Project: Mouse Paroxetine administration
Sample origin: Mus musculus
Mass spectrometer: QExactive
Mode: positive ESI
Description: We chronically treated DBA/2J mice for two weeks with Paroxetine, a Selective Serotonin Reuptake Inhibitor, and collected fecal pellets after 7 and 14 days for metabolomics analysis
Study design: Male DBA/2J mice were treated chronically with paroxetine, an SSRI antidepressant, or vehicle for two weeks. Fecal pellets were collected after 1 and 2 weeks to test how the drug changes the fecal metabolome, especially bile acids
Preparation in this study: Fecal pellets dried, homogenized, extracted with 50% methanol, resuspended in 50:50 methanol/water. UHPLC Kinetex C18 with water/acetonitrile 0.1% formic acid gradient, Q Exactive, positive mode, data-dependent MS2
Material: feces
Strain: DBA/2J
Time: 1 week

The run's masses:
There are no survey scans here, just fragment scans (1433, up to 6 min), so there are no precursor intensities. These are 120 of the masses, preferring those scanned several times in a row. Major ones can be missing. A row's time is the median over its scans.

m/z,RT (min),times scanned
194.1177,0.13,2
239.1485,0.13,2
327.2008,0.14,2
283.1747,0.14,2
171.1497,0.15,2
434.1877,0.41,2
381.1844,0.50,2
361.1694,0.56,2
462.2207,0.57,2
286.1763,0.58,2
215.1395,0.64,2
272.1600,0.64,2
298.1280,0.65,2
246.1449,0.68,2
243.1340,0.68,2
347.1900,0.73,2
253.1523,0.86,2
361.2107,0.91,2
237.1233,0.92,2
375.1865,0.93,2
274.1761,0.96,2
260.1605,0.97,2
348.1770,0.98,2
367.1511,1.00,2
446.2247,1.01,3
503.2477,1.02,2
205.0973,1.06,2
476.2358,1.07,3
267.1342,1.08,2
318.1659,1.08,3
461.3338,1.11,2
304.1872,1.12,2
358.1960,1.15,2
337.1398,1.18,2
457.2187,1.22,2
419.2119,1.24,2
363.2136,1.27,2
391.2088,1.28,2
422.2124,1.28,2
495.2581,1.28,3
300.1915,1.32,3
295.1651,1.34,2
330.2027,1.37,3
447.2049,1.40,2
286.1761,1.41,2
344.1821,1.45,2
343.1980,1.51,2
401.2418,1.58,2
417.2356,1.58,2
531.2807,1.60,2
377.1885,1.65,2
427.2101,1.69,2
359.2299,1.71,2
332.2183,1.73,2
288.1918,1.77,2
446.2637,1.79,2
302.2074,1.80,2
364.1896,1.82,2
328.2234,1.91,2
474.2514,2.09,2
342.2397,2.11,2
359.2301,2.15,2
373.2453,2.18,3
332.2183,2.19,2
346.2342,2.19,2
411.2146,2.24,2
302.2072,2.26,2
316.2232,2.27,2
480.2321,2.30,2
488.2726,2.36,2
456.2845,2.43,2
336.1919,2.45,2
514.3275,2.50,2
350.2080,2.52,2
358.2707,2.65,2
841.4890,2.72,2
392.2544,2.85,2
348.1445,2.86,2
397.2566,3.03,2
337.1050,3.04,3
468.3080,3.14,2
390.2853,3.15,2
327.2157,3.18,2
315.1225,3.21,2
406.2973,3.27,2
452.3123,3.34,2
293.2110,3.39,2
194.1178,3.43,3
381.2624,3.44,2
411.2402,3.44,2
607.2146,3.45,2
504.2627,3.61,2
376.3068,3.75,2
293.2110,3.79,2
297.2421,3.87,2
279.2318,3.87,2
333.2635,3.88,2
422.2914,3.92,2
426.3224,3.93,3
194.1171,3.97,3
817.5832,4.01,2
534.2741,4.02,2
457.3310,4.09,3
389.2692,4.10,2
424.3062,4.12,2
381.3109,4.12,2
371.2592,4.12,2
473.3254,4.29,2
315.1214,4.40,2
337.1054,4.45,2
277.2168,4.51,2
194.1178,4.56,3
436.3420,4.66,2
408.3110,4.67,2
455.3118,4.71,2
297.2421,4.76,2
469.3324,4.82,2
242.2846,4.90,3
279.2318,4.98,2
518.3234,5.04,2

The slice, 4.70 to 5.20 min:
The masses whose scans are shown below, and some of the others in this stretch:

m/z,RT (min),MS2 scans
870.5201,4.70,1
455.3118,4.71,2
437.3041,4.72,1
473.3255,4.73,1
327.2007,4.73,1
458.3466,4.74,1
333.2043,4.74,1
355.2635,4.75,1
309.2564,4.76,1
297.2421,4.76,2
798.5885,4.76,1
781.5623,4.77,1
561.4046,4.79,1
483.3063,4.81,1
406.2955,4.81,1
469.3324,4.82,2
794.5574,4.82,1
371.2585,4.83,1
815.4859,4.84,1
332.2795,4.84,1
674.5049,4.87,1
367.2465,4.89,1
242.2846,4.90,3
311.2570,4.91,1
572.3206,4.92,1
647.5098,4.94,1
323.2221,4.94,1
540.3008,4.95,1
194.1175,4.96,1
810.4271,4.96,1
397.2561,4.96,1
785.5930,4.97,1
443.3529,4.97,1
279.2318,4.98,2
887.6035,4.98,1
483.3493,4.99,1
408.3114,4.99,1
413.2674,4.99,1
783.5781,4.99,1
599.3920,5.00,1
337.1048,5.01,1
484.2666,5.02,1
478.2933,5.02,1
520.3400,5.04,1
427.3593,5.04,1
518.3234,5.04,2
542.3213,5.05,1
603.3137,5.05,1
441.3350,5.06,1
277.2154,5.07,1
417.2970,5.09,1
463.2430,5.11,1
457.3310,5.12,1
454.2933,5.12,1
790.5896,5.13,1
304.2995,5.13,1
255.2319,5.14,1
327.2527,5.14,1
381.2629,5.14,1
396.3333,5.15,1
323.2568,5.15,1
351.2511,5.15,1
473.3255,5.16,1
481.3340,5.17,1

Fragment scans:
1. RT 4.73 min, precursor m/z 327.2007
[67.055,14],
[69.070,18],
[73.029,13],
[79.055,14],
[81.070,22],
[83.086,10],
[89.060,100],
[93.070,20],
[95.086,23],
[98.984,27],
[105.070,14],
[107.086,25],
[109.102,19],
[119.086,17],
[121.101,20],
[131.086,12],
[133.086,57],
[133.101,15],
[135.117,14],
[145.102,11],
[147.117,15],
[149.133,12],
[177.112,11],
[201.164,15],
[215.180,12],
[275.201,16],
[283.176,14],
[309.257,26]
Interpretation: Tentatively heptaethylene glycol, OCCOCCOCCOCCOCCOCCOCCO (C14H30O8, [M+H]+). Confidence 0.56.
Peaks:
- 283.176: C12H27O7+ (loss of C2H4O)
- 177.112: C8H17O4+ (loss of C6H14O4)
- 149.133: C11H17+
- 147.117: C11H15+
- 145.102: C11H13+
- 135.117: C10H15+
- 133.101: C10H13+
- 133.086: C6H13O3+ (loss of C8H18O5)
- 131.086: C10H11+
- 121.101: C9H13+
- 119.086: C9H11+
- 109.102: C8H13+
- 107.086: C8H11+
- 105.070: C8H9+
- 95.086: C7H11+
- 93.070: C7H9+
- 89.060: C4H9O2+
- 83.086: C6H11+
- 81.070: C6H9+
- 79.055: C6H7+
- 73.029: C3H5O2+
- 69.070: C5H9+
- 67.055: C5H7+
Possible structures for C14H30O8 [M+H]+ (probability):
- heptaethylene glycol, OCCOCCOCCOCCOCCOCCOCCO, p=0.56
- other, p=0.44

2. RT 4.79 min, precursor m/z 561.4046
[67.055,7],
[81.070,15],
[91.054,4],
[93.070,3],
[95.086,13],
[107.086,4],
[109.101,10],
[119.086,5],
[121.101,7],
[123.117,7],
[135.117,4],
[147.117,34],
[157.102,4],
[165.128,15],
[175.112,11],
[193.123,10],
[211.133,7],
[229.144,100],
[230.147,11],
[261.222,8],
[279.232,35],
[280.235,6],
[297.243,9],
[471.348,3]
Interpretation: Low-mass fragments fit 165.128 C11H17O+, 147.117 C11H15+, 123.117 C9H15+, 121.101 C9H13+, 109.101 C8H13+, 95.086 C7H11+, 81.070 C6H9+, 67.055 C5H7+.

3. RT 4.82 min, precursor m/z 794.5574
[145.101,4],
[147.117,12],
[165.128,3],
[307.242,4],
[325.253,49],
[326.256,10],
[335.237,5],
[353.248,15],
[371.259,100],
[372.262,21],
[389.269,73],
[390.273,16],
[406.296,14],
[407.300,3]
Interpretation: Likely formula C24H36O4 ([2M+NH4]+, ion C48H76NO8+). Confidence 0.82. Likely class: Steroids and steroid derivatives. This ion alone may not settle the call.
Peaks:
- 406.296: C24H40NO4+
- 389.269: C24H37O4+
- 371.259: C24H35O3+
- 353.248: C24H33O2+
- 335.237: C24H31O+
- 325.253: C23H33O+
- 307.242: C23H31+
- 147.117: C11H15+
- 145.101: C11H13+

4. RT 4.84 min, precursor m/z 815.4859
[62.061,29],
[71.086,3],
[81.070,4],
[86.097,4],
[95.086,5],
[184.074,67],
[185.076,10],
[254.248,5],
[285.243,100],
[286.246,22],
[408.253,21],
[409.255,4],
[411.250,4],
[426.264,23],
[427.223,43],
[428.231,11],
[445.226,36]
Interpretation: Elutes with scan 3, and together they fit one molecule, C24H36O4, as [2M+NH4]+ there and [2M+K]+ here. Without that clue: Low-mass fragments fit 95.086 C7H11+, 62.061 C2H8NO+.

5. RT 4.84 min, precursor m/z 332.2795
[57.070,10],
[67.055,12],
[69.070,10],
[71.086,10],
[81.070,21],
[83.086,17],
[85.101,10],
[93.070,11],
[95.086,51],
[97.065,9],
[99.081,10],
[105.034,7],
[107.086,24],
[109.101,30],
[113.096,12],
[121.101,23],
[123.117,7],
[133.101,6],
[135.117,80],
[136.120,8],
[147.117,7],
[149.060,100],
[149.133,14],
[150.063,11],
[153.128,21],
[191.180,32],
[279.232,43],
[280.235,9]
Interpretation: Likely formula C18H34O4 ([M+NH4]+, ion C18H38NO4+). Confidence 0.97.
Peaks:
- 279.232: C18H31O2+ (loss of 2 H2O + NH3)
- 153.128: C10H17O+
- 149.133: C11H17+
- 147.117: C11H15+
- 135.117: C10H15+
- 133.101: C10H13+
- 123.117: C9H15+
- 121.101: C9H13+
- 113.096: C7H13O+
- 109.101: C8H13+
- 107.086: C8H11+
- 105.034: C7H5O+
- 99.081: C6H11O+
- 97.065: C6H9O+
- 95.086: C7H11+
- 93.070: C7H9+
- 85.101: C6H13+
- 83.086: C6H11+
- 81.070: C6H9+
- 71.086: C5H11+
- 69.070: C5H9+
- 67.055: C5H7+
- 57.070: C4H9+

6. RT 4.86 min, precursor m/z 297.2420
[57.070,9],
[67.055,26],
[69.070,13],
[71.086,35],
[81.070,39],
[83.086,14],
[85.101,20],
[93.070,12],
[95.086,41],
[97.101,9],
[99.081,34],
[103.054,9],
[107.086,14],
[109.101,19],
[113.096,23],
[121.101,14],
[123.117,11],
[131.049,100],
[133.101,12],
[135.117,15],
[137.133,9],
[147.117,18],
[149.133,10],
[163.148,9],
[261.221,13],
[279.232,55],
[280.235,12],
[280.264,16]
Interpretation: The ion is C18H33O3+. Confidence 1.00.
Peaks:
- 279.232: C18H31O2+ (loss of H2O)
- 261.221: C18H29O+ (loss of 2 H2O)
- 163.148: C12H19+ (loss of C6H14O3)
- 149.133: C11H17+ (loss of C7H16O3)
- 147.117: C11H15+
- 137.133: C10H17+ (loss of C8H16O3)
- 135.117: C10H15+ (loss of C8H18O3)
- 133.101: C10H13+
- 123.117: C9H15+ (loss of C9H18O3)
- 121.101: C9H13+ (loss of C9H20O3)
- 113.096: C7H13O+ (loss of C11H20O2)
- 109.101: C8H13+ (loss of C10H20O3)
- 107.086: C8H11+ (loss of C10H22O3)
- 103.054: C8H7+
- 99.081: C6H11O+ (loss of C12H22O2)
- 97.101: C7H13+
- 95.086: C7H11+
- 93.070: C7H9+
- 85.101: C6H13+
- 83.086: C6H11+
- 81.070: C6H9+
- 71.086: C5H11+
- 69.070: C5H9+
- 67.055: C5H7+
- 57.070: C4H9+

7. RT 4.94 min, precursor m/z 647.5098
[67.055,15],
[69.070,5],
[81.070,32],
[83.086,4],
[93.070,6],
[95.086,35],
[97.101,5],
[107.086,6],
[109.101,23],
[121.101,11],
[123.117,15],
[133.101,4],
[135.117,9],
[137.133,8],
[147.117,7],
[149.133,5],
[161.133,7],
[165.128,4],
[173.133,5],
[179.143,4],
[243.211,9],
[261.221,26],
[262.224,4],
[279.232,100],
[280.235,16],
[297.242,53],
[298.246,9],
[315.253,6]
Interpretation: Best ion formula, uncertain: C36H71O9+. This ion alone may not settle the call. Confidence 0.83.
Peaks:
- 315.253: C18H35O4+
- 297.242: C18H33O3+
- 279.232: C18H31O2+
- 261.221: C18H29O+
- 243.211: C18H27+
- 179.143: C12H19O+
- 173.133: C13H17+
- 165.128: C11H17O+
- 161.133: C12H17+
- 149.133: C11H17+
- 147.117: C11H15+
- 137.133: C10H17+
- 135.117: C10H15+
- 133.101: C10H13+
- 123.117: C9H15+
- 121.101: C9H13+
- 109.101: C8H13+
- 107.086: C8H11+
- 97.101: C7H13+
- 95.086: C7H11+
- 93.070: C7H9+
- 83.086: C6H11+
- 81.070: C6H9+
- 69.070: C5H9+
- 67.055: C5H7+

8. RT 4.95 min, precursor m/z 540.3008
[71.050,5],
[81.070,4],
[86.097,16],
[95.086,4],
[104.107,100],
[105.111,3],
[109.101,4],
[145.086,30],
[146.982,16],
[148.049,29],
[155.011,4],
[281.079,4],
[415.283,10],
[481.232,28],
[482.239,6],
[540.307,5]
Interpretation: Low-mass fragments fit 145.086 C7H13O3+, 104.107 C5H14NO+, 86.097 C5H12N+, 71.050 C4H7O+. Often a marker: 104.107 (choline), 86.097 (leucine or isoleucine immonium); isomers are possible.

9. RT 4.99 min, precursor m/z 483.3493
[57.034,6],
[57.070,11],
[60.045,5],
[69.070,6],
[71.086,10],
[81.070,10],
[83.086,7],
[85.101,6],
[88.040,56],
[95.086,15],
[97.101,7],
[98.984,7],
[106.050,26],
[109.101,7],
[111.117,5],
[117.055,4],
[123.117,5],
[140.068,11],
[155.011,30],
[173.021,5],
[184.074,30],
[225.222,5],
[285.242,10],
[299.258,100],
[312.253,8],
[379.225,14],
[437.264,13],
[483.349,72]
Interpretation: Low-mass fragments fit 111.117 C8H15+, 109.101 C8H13+, 106.050 C3H8NO3+, 97.101 C7H13+, 95.086 C7H11+, 88.040 C3H6NO2+, 85.101 C6H13+, 83.086 C6H11+, 81.070 C6H9+, 71.086 C5H11+, 69.070 C5H9+, 60.045 C2H6NO+, 57.070 C4H9+, 57.034 C3H5O+.

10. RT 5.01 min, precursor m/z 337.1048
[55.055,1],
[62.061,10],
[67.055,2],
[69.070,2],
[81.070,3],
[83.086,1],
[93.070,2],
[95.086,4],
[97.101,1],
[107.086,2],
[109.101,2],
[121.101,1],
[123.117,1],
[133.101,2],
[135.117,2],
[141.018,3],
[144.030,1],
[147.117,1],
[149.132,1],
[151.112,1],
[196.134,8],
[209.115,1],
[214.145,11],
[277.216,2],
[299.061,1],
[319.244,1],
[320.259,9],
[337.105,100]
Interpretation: Likely formula C18H18O5 ([M+Na]+, ion C18H18NaO5+).

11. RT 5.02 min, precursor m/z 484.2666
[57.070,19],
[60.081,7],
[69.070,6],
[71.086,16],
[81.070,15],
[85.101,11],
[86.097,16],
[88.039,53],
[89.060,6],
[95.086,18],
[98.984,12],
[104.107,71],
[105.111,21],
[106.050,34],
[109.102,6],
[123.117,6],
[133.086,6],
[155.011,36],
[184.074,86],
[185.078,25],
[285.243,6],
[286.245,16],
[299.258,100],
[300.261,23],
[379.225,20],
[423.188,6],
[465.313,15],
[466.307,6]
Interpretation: Low-mass fragments fit 123.117 C9H15+, 109.102 C8H13+, 106.050 C3H8NO3+, 104.107 C5H14NO+, 95.086 C7H11+, 89.060 C4H9O2+, 88.039 C3H6NO2+, 86.097 C5H12N+, 85.101 C6H13+, 81.070 C6H9+, 71.086 C5H11+, 69.070 C5H9+, 60.081 C3H10N+, 57.070 C4H9+. Often a marker: 104.107 (choline); isomers are possible. Tentative formulas, best first: C26H39NNaO6+, score 0.10.

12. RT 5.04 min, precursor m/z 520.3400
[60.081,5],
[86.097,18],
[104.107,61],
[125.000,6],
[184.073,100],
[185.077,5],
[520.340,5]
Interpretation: lysophosphatidylcholine; LPC 18:2; C26H50NO7P; [M+H]+. Double-bond position and branching are not determined.
Peaks:
- 520.340: C26H51NO7P+ precursor
- 184.073: C5H15NO4P+
- 125.000: C2H6O4P+
- 104.107: C5H14NO+
- 86.097: C5H12N+
- 60.081: C3H10N+

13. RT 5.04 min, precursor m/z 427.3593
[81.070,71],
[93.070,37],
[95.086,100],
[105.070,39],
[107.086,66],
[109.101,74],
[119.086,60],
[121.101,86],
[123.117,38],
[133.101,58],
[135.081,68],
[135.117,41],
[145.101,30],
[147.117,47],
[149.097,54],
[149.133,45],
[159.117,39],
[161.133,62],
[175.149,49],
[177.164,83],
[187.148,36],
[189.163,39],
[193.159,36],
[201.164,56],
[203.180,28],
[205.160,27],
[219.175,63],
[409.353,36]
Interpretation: Low-mass fragments fit 161.133 C12H17+, 159.117 C12H15+, 149.133 C11H17+, 149.097 C10H13O+, 147.117 C11H15+, 145.101 C11H13+, 135.117 C10H15+, 135.081 C9H11O+, 133.101 C10H13+, 123.117 C9H15+, 121.101 C9H13+, 119.086 C9H11+, 109.101 C8H13+, 107.086 C8H11+, 105.070 C8H9+, 95.086 C7H11+, 93.070 C7H9+, 81.070 C6H9+.

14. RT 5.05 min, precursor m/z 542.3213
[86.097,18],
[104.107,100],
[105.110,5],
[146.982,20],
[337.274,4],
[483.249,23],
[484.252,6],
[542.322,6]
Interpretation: Appears at about the same time as scan 12, and together they fit one molecule, C26H50NO7P, as [M+H]+ there and [M+Na]+ here. That would make the ion C26H50NNaO7P+.
Peaks:
- 542.322: C26H50NNaO7P+ precursor
- 483.249: C23H41NaO7P+ (loss of C3H9N)
- 146.982: C2H5NaO4P+
- 104.107: C5H14NO+
- 86.097: C5H12N+

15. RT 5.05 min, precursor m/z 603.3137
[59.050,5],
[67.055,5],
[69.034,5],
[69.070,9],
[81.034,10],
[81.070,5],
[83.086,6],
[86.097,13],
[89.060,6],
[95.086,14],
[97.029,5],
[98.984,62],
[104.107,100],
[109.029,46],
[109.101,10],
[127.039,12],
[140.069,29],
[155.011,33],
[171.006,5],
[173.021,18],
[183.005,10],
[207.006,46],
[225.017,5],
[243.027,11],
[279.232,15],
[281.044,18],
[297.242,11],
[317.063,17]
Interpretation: Low-mass fragments fit 109.101 C8H13+, 109.029 C6H5O2+, 104.107 C5H14NO+, 97.029 C5H5O2+, 95.086 C7H11+, 89.060 C4H9O2+, 86.097 C5H12N+, 83.086 C6H11+, 81.034 C5H5O+, 69.070 C5H9+, 69.034 C4H5O+. Often a marker: 104.107 (choline); isomers are possible.

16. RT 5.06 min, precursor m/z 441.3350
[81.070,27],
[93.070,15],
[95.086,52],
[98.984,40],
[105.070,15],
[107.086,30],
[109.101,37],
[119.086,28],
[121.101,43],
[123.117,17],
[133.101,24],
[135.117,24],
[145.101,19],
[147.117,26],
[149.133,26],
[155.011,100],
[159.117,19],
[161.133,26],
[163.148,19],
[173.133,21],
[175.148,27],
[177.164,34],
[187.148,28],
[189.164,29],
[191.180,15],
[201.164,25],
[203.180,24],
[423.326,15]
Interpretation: The ion is C29H45O3+. A better scan would help confirm this. Confidence 0.97.
Peaks:
- 423.326: C29H43O2+ (loss of H2O)
- 203.180: C15H23+
- 201.164: C15H21+
- 191.180: C14H23+
- 189.164: C14H21+
- 187.148: C14H19+
- 177.164: C13H21+
- 175.148: C13H19+
- 173.133: C13H17+
- 163.148: C12H19+
- 161.133: C12H17+
- 159.117: C12H15+
- 149.133: C11H17+
- 147.117: C11H15+
- 145.101: C11H13+
- 135.117: C10H15+
- 133.101: C10H13+
- 123.117: C9H15+
- 121.101: C9H13+
- 119.086: C9H11+
- 109.101: C8H13+
- 107.086: C8H11+
- 105.070: C8H9+
- 95.086: C7H11+
- 93.070: C7H9+
- 81.070: C6H9+
Possible structures for C29H44O3 [M+H]+ (probability):
- CC1C(=O)CCC2(C)C1CCC1(C)C2CCC2C3=CC(C)(C)CCC3(C(=O)O)CCC21C, p=0.05
- 1-Norbetulonic acid, C=C(C)C1CCC2(C(=O)O)CCC3(C)C(CCC4C5(C)CC(=O)C(C)(C)C5CCC43C)C12, p=0.04
- Akebonic Acid, C=C1CCC2(C(=O)O)CCC3(C)C(=CCC4C5(C)CCC(O)C(C)(C)C5CCC43C)C2C1, p=0.03
- other, p=0.88

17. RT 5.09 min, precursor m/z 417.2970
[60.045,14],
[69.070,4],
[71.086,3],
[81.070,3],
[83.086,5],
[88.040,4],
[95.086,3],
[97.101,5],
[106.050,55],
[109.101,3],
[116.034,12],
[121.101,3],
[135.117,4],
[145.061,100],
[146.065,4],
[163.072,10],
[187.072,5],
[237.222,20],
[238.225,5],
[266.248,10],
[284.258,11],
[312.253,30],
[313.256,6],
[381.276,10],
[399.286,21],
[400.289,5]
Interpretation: Likely formula C21H40N2O6 ([M+H]+, ion C21H41N2O6+). Confidence 1.00. Likely class: Carboxylic acids and derivatives.
Peaks:
- 399.286: C21H39N2O5+ (loss of H2O)
- 381.276: C21H37N2O4+ (loss of 2 H2O)
- 312.253: C18H34NO3+ (loss of C3H7NO3)
- 284.258: C17H34NO2+ (loss of C4H7NO4)
- 266.248: C17H32NO+ (loss of C4H9NO5)
- 237.222: C16H29O+ (loss of C5H12N2O5)
- 187.072: C7H11N2O4+
- 163.072: C5H11N2O4+
- 145.061: C5H9N2O3+
- 116.034: C4H6NO3+
- 106.050: C3H8NO3+
- 97.101: C7H13+
- 88.040: C3H6NO2+
- 83.086: C6H11+
- 69.070: C5H9+
- 60.045: C2H6NO+
Possible structures for C21H40N2O6 [M+H]+ (probability):
- CCCCCCCCCCCCCC(O)CC(=O)NCC(=O)NC(CO)C(=O)O (in silico), p=0.15
- CC(C)CCCCCCCCCCC(O)CC(=O)NCC(=O)NC(CO)C(=O)O (in silico), p=0.06
- other, p=0.79

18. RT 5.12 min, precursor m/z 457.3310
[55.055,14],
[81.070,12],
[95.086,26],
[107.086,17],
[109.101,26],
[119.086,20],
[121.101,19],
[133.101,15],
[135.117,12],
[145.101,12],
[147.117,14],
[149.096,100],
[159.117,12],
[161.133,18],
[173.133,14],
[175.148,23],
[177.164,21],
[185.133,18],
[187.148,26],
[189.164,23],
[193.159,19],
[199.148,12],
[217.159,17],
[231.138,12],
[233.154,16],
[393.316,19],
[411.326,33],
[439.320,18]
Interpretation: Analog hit: Betulonic acid | C=C(C)C1CCC2(C(=O)O)CCC3(C)C(CCC4C5(C)CCC(=O)C(C)(C)C5CCC43C)C12 | [M+H]+ | delta +1.9793 | +O -CH2. So [M+H]+ of C29H44O4. The formula is firmer than the structure.
Peaks:
- 439.320: C29H43O3+ (loss of H2O)
- 411.326: C28H43O2+ (loss of CH2O2)
- 393.316: C28H41O+ (loss of CH2O2 + H2O)
- 233.154: C15H21O2+
- 217.159: C15H21O+
- 193.159: C13H21O+
- 189.164: C14H21+
- 187.148: C14H19+
- 185.133: C14H17+
- 177.164: C13H21+
- 175.148: C13H19+
- 173.133: C13H17+
- 161.133: C12H17+
- 159.117: C12H15+
- 149.096: C10H13O+
- 147.117: C11H15+
- 145.101: C11H13+
- 135.117: C10H15+
- 133.101: C10H13+
- 121.101: C9H13+
- 119.086: C9H11+
- 109.101: C8H13+
- 107.086: C8H11+
- 95.086: C7H11+
- 81.070: C6H9+

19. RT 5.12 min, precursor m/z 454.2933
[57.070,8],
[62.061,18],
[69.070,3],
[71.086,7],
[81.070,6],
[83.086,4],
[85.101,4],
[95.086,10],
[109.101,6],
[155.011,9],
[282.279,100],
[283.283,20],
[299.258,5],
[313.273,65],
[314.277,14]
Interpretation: LPE 16:0, C21H44NO7P, [M+H]+; lysophosphatidylethanolamine by its class-specific fragments. The spectrum gives chain length, not branching or attachment site.
Peaks:
- 313.273: C19H37O3+ (loss of C2H8NO4P)
- 299.258: C18H35O3+ (loss of C3H10NO4P)
- 282.279: C18H36NO+ (loss of C3H9O6P)
- 155.011: C3H8O5P+
- 109.101: C8H13+
- 95.086: C7H11+
- 85.101: C6H13+
- 81.070: C6H9+
- 71.086: C5H11+
- 62.061: C2H8NO+
- 57.070: C4H9+

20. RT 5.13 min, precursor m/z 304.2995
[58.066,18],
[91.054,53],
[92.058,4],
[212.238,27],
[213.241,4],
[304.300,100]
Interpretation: Benzododecinium, CCCCCCCCCCCC[N+](C)(C)Cc1ccccc1 or a close isomer (C21H38N, [M]+). Confidence 0.96. Likely class: Benzene and substituted derivatives.
Peaks:
- 304.300: C21H38N+ precursor
- 212.238: C14H30N+ (loss of C7H8)
- 91.054: C7H7+
- 58.066: C3H8N+

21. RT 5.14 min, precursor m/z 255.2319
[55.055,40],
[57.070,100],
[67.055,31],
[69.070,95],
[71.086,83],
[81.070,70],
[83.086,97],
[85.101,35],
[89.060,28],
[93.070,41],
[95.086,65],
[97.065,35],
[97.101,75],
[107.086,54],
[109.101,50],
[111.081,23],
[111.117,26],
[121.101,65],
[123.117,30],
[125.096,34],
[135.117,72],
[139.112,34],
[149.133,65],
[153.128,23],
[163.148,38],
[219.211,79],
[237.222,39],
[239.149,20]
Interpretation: The ion is C16H31O2+. Confidence 1.00. Likely class: Fatty Acyls.
Peaks:
- 237.222: C16H29O+ (loss of H2O)
- 219.211: C16H27+ (loss of 2 H2O)
- 153.128: C10H17O+ (loss of C6H14O)
- 139.112: C9H15O+ (loss of C7H16O)
- 135.117: C10H15+
- 125.096: C8H13O+ (loss of C8H18O)
- 123.117: C9H15+ (loss of C7H16O2)
- 121.101: C9H13+
- 111.117: C8H15+ (loss of C8H16O2)
- 111.081: C7H11O+ (loss of C9H20O)
- 109.101: C8H13+ (loss of C8H18O2)
- 107.086: C8H11+
- 97.101: C7H13+ (loss of C9H18O2)
- 97.065: C6H9O+ (loss of C10H22O)
- 95.086: C7H11+ (loss of C9H20O2)
- 93.070: C7H9+
- 85.101: C6H13+ (loss of C10H18O2)
- 83.086: C6H11+ (loss of C10H20O2)
- 81.070: C6H9+ (loss of C10H22O2)
- 71.086: C5H11+ (loss of C11H20O2)
- 69.070: C5H9+ (loss of C11H22O2)
- 67.055: C5H7+ (loss of C11H24O2)
- 57.070: C4H9+ (loss of C12H22O2)
- 55.055: C4H7+

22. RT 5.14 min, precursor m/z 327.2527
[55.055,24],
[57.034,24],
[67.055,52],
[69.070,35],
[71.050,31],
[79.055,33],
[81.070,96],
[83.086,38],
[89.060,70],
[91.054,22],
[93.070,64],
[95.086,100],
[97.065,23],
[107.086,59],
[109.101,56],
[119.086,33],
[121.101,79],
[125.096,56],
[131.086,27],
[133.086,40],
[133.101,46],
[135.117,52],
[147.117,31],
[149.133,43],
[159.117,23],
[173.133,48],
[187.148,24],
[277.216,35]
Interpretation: The ion is C19H35O4+. Confidence 0.99.
Peaks:
- 277.216: C18H29O2+
- 173.133: C13H17+
- 159.117: C12H15+
- 149.133: C11H17+ (loss of C8H18O4)
- 147.117: C11H15+
- 135.117: C10H15+ (loss of C9H20O4)
- 133.101: C10H13+
- 131.086: C10H11+
- 125.096: C8H13O+
- 121.101: C9H13+
- 119.086: C9H11+
- 109.101: C8H13+
- 107.086: C8H11+
- 97.065: C6H9O+
- 95.086: C7H11+
- 93.070: C7H9+
- 91.054: C7H7+
- 83.086: C6H11+
- 81.070: C6H9+
- 79.055: C6H7+
- 71.050: C4H7O+
- 69.070: C5H9+
- 67.055: C5H7+
- 57.034: C3H5O+
- 55.055: C4H7+
Possible structures for C19H34O4 [M+H]+ (probability):
- dimethyl heptadec-2-enedioate, COC(=O)C=CCCCCCCCCCCCCCC(=O)OC, p=0.34
- Avocadyne Acetate, C#CCCCCCCCCCCCC(O)CC(O)COC(C)=O, p=0.10
- other, p=0.56

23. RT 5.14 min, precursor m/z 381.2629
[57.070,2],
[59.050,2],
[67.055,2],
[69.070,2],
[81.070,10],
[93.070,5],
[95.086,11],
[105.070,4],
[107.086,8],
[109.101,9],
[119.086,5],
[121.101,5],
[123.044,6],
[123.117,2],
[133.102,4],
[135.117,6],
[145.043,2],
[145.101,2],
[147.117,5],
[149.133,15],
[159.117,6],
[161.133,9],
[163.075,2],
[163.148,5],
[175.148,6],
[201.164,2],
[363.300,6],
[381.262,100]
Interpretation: Tentative formulas, best first: C22H37O5+, score 0.76. If C22H37O5+: peaks explained: 201.164 C15H21+, 175.148 C13H19+, 163.148 C12H19+, 163.075 C10H11O2+, 161.133 C12H17+, 159.117 C12H15+, 149.133 C11H17+, 147.117 C11H15+, 145.101 C11H13+, 135.117 C10H15+, 133.102 C10H13+, 123.117 C9H15+, 123.044 C7H7O2+, 121.101 C9H13+, 119.086 C9H11+, 109.101 C8H13+, 107.086 C8H11+, 105.070 C8H9+, 95.086 C7H11+, 93.070 C7H9+, 81.070 C6H9+, 69.070 C5H9+, 67.055 C5H7+, 59.050 C3H7O+, 57.070 C4H9+. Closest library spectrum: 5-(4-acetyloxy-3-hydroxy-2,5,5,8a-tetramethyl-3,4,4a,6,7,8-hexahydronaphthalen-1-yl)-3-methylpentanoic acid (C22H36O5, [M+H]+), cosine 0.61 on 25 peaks; too weak to name it.

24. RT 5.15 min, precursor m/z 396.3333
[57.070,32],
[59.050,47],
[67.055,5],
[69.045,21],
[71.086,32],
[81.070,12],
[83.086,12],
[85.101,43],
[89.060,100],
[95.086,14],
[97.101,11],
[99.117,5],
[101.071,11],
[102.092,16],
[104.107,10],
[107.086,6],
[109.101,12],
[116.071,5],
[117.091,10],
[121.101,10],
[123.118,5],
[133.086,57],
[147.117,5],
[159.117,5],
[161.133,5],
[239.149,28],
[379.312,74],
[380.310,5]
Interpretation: Best ion formula, uncertain: C20H46NO6+. Confidence 0.50.
Peaks:
- 239.149: C10H23O6+ (loss of C10H23N)
- 161.133: C12H17+
- 159.117: C12H15+
- 147.117: C11H15+
- 133.086: C6H13O3+
- 123.118: C9H15+
- 121.101: C9H13+
- 117.091: C6H13O2+
- 109.101: C8H13+
- 107.086: C8H11+
- 99.117: C7H15+
- 97.101: C7H13+
- 95.086: C7H11+
- 89.060: C4H9O2+
- 85.101: C6H13+
- 83.086: C6H11+
- 81.070: C6H9+
- 71.086: C5H11+
- 67.055: C5H7+
- 59.050: C3H7O+
- 57.070: C4H9+
Possible structures for C20H42O6 [M+NH4]+ (probability):
- 2-[2-[2-[2-(2-decoxyethoxy)ethoxy]ethoxy]ethoxy]ethanol, CCCCCCCCCCOCCOCCOCCOCCOCCO, p=0.06
- CCCCCCCCC(C)OCCOCCOCCOCCOCCO, p=0.05
- other, p=0.89

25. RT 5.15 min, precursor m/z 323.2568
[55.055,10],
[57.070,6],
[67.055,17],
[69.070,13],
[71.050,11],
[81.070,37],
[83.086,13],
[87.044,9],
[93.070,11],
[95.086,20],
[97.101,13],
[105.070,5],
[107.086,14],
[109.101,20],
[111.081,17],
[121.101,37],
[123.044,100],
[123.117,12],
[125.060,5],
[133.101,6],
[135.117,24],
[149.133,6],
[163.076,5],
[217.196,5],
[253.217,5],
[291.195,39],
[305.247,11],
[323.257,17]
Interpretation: The ion is C20H35O3+. Confidence 1.00.
Peaks:
- 323.257: C20H35O3+ precursor
- 305.247: C20H33O2+ (loss of H2O)
- 253.217: C16H29O2+ (loss of C4H6O)
- 217.196: C16H25+ (loss of C4H10O3)
- 163.076: C10H11O2+
- 149.133: C11H17+ (loss of C9H18O3)
- 135.117: C10H15+ (loss of C10H20O3)
- 133.101: C10H13+ (loss of C10H22O3)
- 125.060: C7H9O2+ (loss of C13H26O)
- 123.117: C9H15+
- 123.044: C7H7O2+
- 121.101: C9H13+
- 111.081: C7H11O+
- 109.101: C8H13+
- 107.086: C8H11+
- 105.070: C8H9+
- 97.101: C7H13+
- 95.086: C7H11+
- 93.070: C7H9+
- 87.044: C4H7O2+
- 83.086: C6H11+
- 81.070: C6H9+
- 71.050: C4H7O+
- 69.070: C5H9+
- 67.055: C5H7+
- 57.070: C4H9+
- 55.055: C4H7+

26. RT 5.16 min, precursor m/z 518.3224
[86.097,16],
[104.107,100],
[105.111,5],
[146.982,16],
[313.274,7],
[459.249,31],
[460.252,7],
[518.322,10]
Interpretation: LPC 16:0, C24H50NO7P, [M+Na]+ (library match). The spectrum gives chain length, not branching or attachment site. Belongs to lysophosphatidylcholine.
Peaks:
- 518.322: C24H50NNaO7P+ precursor
- 459.249: C21H41NaO7P+ (loss of C3H9N)
- 313.274: C19H37O3+
- 146.982: C2H5NaO4P+
- 104.107: C5H14NO+
- 86.097: C5H12N+

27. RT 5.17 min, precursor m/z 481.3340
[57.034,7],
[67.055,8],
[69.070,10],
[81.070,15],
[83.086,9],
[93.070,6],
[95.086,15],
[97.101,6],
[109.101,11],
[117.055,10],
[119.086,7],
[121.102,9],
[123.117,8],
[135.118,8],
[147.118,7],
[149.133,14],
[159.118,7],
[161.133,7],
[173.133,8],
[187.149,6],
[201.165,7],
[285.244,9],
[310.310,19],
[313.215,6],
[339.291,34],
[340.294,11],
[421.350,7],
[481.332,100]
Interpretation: Low-mass fragments fit 173.133 C13H17+, 161.133 C12H17+, 149.133 C11H17+, 147.118 C11H15+, 135.118 C10H15+, 123.117 C9H15+, 121.102 C9H13+, 119.086 C9H11+, 117.055 C5H9O3+, 109.101 C8H13+, 97.101 C7H13+, 95.086 C7H11+, 93.070 C7H9+, 83.086 C6H11+, 81.070 C6H9+, 69.070 C5H9+, 67.055 C5H7+, 57.034 C3H5O+.

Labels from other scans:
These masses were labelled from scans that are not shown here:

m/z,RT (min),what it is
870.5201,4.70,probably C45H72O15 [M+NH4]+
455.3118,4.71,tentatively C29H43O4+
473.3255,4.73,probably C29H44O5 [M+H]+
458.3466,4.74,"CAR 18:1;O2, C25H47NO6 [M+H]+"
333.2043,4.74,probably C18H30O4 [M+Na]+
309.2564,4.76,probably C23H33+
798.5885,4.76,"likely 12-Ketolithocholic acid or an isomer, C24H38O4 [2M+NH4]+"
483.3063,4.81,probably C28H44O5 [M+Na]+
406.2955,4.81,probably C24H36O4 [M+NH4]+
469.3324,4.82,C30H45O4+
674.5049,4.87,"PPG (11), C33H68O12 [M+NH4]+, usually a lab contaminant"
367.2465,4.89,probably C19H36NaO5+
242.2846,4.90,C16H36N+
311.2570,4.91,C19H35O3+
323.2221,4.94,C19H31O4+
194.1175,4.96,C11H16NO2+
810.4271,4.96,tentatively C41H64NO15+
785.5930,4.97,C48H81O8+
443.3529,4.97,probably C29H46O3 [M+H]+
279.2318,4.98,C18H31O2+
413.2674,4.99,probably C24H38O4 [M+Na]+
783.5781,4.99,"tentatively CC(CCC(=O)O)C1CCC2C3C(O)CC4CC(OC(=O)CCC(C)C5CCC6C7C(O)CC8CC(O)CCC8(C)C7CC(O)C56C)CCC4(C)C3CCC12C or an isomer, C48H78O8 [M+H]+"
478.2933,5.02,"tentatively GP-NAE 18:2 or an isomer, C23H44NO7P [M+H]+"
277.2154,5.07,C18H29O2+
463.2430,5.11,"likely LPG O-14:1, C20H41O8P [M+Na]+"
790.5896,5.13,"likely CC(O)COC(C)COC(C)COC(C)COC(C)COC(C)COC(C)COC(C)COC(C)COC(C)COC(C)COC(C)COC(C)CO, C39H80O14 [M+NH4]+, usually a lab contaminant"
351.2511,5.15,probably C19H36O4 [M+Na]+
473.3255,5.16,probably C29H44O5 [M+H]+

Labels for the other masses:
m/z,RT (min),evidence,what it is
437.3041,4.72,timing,probably [M+H-2H2O]+ of the molecule that gives 473.3255 (C29H44O5)
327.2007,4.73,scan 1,"tentatively heptaethylene glycol, C14H30O8 [M+H]+, usually a lab contaminant"
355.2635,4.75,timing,probably [M+H-2H2O]+ of the molecule that gives 798.5885 (likely 12-Ketolithocholic acid or an isomer)
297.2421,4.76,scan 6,C18H33O3+
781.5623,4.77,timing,probably [2M+H]+ of the molecule that gives 798.5885 (likely 12-Ketolithocholic acid or an isomer)
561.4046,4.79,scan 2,not assigned
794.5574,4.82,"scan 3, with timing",probably [2M+NH4]+ of the molecule that gives 406.2955 (C24H36O4)
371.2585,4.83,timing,probably [M+H-H2O]+ of the molecule that gives 406.2955 (C24H36O4)
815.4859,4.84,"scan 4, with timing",probably [2M+K]+ of the molecule that gives 406.2955 (C24H36O4)
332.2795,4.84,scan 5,probably C18H34O4 [M+NH4]+
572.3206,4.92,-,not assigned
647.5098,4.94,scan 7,tentatively C36H71O9+
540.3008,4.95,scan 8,not assigned
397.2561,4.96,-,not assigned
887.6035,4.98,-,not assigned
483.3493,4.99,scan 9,not assigned
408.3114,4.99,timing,probably [M+NH4]+ of the molecule that gives 413.2674 (C24H38O4)
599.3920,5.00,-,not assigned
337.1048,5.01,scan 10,probably C18H18O5 [M+Na]+
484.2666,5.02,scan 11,not assigned
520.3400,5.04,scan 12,"LPC 18:2, C26H50NO7P [M+H]+"
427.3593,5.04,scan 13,not assigned
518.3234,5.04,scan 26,"putatively LPC 16:0, C24H50NO7P [M+Na]+"
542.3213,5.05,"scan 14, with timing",probably [M+Na]+ of the molecule that gives 520.3400 (LPC 18:2)
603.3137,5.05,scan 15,not assigned
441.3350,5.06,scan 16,probably C29H45O3+
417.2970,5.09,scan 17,probably C21H40N2O6 [M+H]+
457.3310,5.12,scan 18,probably C29H44O4 [M+H]+
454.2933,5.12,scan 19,"LPE 16:0, C21H44NO7P [M+H]+"
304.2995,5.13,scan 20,"Benzododecinium or an isomer, C21H38N [M]+, usually a lab contaminant"
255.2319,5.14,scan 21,C16H31O2+
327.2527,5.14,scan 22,C19H35O4+
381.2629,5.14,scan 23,not assigned
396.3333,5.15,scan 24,tentatively C20H46NO6+
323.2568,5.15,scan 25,C20H35O3+
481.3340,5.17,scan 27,not assigned

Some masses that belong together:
- At 4.73 min, 2 masses probably come from one molecule, C29H44O5: 473.3255 [M+H]+ and 437.3041 [M+H-2H2O]+.
- At 4.76 min, 3 masses probably come from one molecule, likely 12-Ketolithocholic acid or an isomer (C24H38O4): 798.5885 [2M+NH4]+, 355.2635 [M+H-2H2O]+ and 781.5623 [2M+H]+.
- At 4.81 min, 4 masses probably come from one molecule, C24H36O4: 406.2955 [M+NH4]+, 371.2585 [M+H-H2O]+, 794.5574 [2M+NH4]+ and 815.4859 [2M+K]+.
- At 4.99 min, 2 masses probably come from one molecule, C24H38O4: 413.2674 [M+Na]+ and 408.3114 [M+NH4]+.
- At 5.04 min, 2 masses probably come from one molecule, LPC 18:2 (C26H50NO7P): 520.3400 [M+H]+ and 542.3213 [M+Na]+.